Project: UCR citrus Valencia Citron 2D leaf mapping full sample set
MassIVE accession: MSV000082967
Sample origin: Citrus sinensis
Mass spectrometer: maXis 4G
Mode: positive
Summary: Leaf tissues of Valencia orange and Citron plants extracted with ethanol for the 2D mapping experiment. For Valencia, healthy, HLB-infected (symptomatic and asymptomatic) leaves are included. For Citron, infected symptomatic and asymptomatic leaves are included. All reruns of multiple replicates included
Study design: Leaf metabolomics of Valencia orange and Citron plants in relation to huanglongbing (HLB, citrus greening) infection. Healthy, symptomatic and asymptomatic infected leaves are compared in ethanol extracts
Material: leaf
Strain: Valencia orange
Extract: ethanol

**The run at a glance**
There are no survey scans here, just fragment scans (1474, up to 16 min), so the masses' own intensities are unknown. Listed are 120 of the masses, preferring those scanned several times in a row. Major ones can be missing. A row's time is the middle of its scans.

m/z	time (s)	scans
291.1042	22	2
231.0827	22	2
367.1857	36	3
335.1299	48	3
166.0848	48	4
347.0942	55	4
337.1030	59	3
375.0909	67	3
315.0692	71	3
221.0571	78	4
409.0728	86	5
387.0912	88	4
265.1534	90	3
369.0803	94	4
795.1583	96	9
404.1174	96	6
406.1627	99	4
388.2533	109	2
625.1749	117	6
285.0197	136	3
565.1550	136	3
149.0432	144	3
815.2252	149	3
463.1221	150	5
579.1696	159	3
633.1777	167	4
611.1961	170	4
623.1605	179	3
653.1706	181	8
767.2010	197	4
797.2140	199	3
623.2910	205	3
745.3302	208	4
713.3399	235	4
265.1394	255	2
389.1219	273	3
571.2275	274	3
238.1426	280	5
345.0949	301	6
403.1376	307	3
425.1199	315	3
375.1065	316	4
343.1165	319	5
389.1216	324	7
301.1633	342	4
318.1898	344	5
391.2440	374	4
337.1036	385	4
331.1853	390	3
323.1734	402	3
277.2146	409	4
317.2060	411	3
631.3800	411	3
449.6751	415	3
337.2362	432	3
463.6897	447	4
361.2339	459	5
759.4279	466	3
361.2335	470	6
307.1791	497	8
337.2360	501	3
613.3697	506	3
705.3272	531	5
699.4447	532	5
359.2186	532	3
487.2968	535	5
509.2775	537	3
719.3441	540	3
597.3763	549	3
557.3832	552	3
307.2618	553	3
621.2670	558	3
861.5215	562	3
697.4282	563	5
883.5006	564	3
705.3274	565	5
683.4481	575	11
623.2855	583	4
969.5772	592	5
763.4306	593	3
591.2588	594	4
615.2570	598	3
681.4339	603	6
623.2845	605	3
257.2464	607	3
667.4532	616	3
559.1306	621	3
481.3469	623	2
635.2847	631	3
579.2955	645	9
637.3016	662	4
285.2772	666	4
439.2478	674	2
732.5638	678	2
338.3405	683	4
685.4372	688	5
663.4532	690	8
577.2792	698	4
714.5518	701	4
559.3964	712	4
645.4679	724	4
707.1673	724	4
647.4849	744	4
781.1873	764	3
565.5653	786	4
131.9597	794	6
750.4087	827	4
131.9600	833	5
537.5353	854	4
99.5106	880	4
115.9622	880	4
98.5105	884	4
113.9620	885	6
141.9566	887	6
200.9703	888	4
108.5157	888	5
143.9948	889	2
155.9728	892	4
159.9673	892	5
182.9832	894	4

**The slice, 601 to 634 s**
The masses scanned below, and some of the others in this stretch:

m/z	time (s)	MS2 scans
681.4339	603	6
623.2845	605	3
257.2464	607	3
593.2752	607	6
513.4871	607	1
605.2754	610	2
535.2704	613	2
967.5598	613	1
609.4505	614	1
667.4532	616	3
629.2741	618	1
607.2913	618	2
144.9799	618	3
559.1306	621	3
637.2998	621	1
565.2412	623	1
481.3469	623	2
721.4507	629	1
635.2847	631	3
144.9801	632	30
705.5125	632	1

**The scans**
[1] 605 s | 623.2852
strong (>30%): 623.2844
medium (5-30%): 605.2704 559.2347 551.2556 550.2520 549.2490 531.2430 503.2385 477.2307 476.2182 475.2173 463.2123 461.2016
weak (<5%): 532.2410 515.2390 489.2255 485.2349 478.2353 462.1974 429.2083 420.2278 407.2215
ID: Precursor loses H2O to 605.2704. Ion formula probably C36H39N4O6+. A better scan would help confirm this.
Chance of each structure for C36H38N4O6 [M+H]+: COC(=O)CCC1=C(C)c2cc3[nH]c(cc4[nH]c(cc5nc(cc1n2)C(CCC(=O)OC)=C5C)c(C1CO1)c4C)c(C1CO1)c3C, p=0.09 | COC(=O)CCc1c(C)c2cc3nc(cc4nc(cc5[nH]c(cc1[nH]2)c(CCC(=O)OC)c5C)C(CC=O)=C4C)C(CC=O)=C3C, p=0.08 | not listed, p=0.83

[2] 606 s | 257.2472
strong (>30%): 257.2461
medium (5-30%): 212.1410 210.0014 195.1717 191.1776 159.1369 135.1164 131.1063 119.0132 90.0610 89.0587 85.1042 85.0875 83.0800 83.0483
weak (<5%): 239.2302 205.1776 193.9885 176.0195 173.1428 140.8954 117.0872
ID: Ion formula probably C16H33O2+.

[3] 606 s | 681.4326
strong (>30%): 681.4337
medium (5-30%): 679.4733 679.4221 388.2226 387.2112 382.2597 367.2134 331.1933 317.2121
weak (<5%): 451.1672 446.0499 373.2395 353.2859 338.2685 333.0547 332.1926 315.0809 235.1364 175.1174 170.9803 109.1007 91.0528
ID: Not annotated.

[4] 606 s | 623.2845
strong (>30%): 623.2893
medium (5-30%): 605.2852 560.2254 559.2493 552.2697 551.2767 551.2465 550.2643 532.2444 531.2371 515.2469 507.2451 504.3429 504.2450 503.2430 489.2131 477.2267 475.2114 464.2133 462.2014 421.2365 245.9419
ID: Precursor loses C6H10O4 to 477.2267. Ion formula probably C36H39N4O6+. A better scan would help confirm this.
Chance of each structure for C36H38N4O6 [M+H]+: COC(=O)CCC1=C(C)c2cc3[nH]c(cc4[nH]c(cc5nc(cc1n2)C(CCC(=O)OC)=C5C)c(C1CO1)c4C)c(C1CO1)c3C, p=0.09 | COC(=O)CCc1c(C)c2cc3nc(cc4nc(cc5[nH]c(cc1[nH]2)c(CCC(=O)OC)c5C)C(CC=O)=C4C)C(CC=O)=C3C, p=0.08 | not listed, p=0.83

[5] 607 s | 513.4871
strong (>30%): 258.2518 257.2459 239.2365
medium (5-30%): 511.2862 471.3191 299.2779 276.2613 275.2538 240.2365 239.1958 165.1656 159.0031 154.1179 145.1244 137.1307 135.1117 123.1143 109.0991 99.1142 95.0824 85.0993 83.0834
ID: Ion formula probably C32H65O4+. A better scan would help confirm this.

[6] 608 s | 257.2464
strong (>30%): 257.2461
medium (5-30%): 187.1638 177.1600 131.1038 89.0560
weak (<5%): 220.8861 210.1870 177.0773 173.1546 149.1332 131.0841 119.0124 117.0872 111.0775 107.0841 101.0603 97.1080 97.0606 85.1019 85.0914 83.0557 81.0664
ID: Ion C16H33O2+, likely [M+H]+ of C16H32O2; structure open.

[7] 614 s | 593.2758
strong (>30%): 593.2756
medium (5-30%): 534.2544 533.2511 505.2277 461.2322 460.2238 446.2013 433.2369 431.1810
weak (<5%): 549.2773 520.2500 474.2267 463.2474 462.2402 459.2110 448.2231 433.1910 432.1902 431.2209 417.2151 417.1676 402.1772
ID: Precursor loses C2H4O2 to 533.2511, C5H8O4 to 461.2322, C6H10O5 to 431.2209. Ion formula probably C35H37N4O5+.

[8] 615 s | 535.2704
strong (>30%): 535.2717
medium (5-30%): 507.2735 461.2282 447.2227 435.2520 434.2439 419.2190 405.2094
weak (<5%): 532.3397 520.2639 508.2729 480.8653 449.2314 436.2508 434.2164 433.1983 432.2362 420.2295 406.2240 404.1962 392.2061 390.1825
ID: Precursor loses CO to 507.2735, C5H7NO3 to 406.2240.

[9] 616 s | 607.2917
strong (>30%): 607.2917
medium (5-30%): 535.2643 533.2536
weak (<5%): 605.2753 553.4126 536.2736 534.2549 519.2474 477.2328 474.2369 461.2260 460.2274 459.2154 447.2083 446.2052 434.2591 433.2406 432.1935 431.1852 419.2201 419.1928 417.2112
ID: Ion formula probably C36H39N4O5+. Likely class: Tetrapyrroles and derivatives.
Chance of each structure for C36H38N4O5 [M+H]+: C=CC1=C(C)C2=NC1=CC1=NC(=CC3=NC(=Cc4[nH]c(c(=C(C)O)c4C)=C2)C(C)=C3CCC(=O)OC)C(CCC(=O)OC)=C1C, p=0.07 | C=CC1=C(C)C2=NC1=CC1=C(O)C(C)(C=C)C(=CC3=NC(=CC4=NC(=C2)C(C)=C4CCC(=O)OC)C(CCC(=O)OC)=C3C)N1, p=0.06 | C=CC1=C(C)C2=NC1=Cc1[nH]c(c(=C(C)O)c1C)=CC1=NC(=CC3=NC(=C2)C(C)=C3CCC(=O)OC)C(CCC(=O)OC)=C1C, p=0.06 | not listed, p=0.81

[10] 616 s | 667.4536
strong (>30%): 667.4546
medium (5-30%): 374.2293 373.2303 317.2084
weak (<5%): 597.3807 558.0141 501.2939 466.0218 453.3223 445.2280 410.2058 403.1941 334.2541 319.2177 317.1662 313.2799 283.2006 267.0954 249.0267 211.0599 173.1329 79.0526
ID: Unassigned.

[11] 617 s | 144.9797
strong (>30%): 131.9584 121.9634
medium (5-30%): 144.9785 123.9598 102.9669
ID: Likely inorganic or metal-containing ion. A better scan would help confirm this.

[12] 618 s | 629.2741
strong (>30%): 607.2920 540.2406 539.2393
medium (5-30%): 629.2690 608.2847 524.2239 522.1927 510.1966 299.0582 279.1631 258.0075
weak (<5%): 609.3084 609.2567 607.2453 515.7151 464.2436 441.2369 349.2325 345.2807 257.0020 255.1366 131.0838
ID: Ion formula probably C36H38N4NaO5+. A better scan would help confirm this.

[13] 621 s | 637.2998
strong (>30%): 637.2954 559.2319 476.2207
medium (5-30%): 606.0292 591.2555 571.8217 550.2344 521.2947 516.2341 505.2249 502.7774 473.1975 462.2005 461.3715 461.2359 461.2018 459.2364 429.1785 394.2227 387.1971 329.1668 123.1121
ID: Precursor loses C2H6O to 591.2555. Ion formula probably C37H41N4O6+. A better scan would help confirm this.
Chance of each structure for C37H40N4O6 [M+H]+: C=Cc1c2[nH]c(c1C)C=C1NC(=C3c4[nH]c(c(C)c4C(=O)C3C(=O)OC)C=c3[nH]c(c(C=O)c3CC)=C2)C(CCC(=O)OCC)C1C, p=0.15 | CCOC(=O)C=Cc1c(C)c2cc3cc(C)c(cc4nc(cc5nc(cc1[nH]2)C(C)=C5CCC(=O)OC)C(CCC(=O)OC)=C4C)[nH]3, p=0.08 | CCOC(=O)C=Cc1c(C)c2cc3nc(cc4nc(cc5cc(C)c(cc1[nH]2)[nH]5)C(C)=C4CCC(=O)OC)C(CCC(=O)OC)=C3C, p=0.07 | not listed, p=0.70

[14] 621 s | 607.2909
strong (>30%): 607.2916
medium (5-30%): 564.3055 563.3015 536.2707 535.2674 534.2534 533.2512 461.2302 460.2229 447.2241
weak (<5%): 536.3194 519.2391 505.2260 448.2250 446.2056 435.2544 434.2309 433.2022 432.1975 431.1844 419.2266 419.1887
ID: Precursor loses CO2 to 563.3015, C6H10O4 to 461.2302. Ion formula probably C36H39N4O5+.
Chance of each structure for C36H38N4O5 [M+H]+: C=CC1=C(C)C2=NC1=Cc1[nH]c(c(=C(C)O)c1C)=CC1=NC(=CC3=NC(=C2)C(C)=C3CCC(=O)OC)C(CCC(=O)OC)=C1C, p=0.22 | C=CC1=C(C)C2=NC1=CC1=NC(=CC3=NC(=Cc4[nH]c(c(=C(C)O)c4C)=C2)C(C)=C3CCC(=O)OC)C(CCC(=O)OC)=C1C, p=0.08 | C=Cc1c(C)c2cc3[nH]c(c(C)c3C=C)c(=O)c3nc(cc4[nH]c(cc1[nH]2)c(C)c4CCC(=O)OC)C(CCC(=O)OC)=C3C, p=0.04 | not listed, p=0.66

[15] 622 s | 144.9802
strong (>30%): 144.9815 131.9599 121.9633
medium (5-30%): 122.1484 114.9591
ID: Ion formula probably C2H7ClO3P+. A better scan would help confirm this. Some main peaks are unassigned, so the spectrum may be mixed.

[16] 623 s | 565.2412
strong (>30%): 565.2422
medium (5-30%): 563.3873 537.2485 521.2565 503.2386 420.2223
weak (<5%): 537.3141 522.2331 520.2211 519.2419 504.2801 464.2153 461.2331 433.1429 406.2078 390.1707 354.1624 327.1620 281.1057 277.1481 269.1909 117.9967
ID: Precursor loses HNCO to 522.2331, CH3NO to 520.2211.

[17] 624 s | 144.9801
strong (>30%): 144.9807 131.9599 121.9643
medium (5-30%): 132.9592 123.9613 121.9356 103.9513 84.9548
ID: Likely inorganic or metal-containing ion. A better scan would help confirm this.

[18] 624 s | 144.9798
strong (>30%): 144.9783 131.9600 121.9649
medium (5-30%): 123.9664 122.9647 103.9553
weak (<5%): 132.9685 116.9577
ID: Likely inorganic or metal-containing ion. A better scan would help confirm this.

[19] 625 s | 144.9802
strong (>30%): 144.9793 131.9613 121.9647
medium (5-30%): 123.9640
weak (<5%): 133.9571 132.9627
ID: Ion formula probably C2H7ClO3P+. A better scan would help confirm this. Some main peaks are unassigned, so the spectrum may be mixed.

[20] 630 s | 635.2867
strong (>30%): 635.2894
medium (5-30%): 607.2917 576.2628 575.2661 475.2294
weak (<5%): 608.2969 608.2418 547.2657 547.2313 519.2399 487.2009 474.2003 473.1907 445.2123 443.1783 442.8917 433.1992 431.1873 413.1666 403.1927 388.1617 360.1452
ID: Precursor loses CO to 607.2917, C2H4O2 to 575.2661.

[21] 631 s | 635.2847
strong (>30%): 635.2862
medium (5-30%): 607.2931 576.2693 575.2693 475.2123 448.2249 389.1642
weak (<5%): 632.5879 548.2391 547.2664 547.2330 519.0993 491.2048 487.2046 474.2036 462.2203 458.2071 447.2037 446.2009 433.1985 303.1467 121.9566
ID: Not annotated.

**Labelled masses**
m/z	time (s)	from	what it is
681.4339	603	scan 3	not assigned
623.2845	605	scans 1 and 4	tentatively C36H39N4O6+
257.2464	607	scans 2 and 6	probably C16H32O2 [M+H]+
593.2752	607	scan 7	tentatively C35H37N4O5+
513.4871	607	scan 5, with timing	probably [2M+H]+ of the molecule that gives 257.2464 (C16H32O2)
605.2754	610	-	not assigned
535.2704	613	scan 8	not assigned
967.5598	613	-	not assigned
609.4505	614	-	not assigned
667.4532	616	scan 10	not assigned
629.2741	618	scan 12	tentatively C36H38N4NaO5+
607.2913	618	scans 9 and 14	tentatively C36H39N4O5+
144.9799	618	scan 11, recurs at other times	probably an inorganic or metal-containing ion (perhaps background, or a peak's tail)
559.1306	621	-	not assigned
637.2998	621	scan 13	tentatively C37H41N4O6+
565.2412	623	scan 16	not assigned
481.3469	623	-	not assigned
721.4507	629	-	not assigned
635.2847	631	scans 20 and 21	not assigned
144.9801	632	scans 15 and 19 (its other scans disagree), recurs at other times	tentatively C2H7ClO3P+ (the spectrum may be mixed) (perhaps background, or a peak's tail)
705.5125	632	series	likely an ethoxylated polymer, one of a series with steps of C2H4O

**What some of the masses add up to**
- At 607 s, 2 masses probably come from one molecule, C16H32O2: 257.2464 [M+H]+ and 513.4871 [2M+H]+.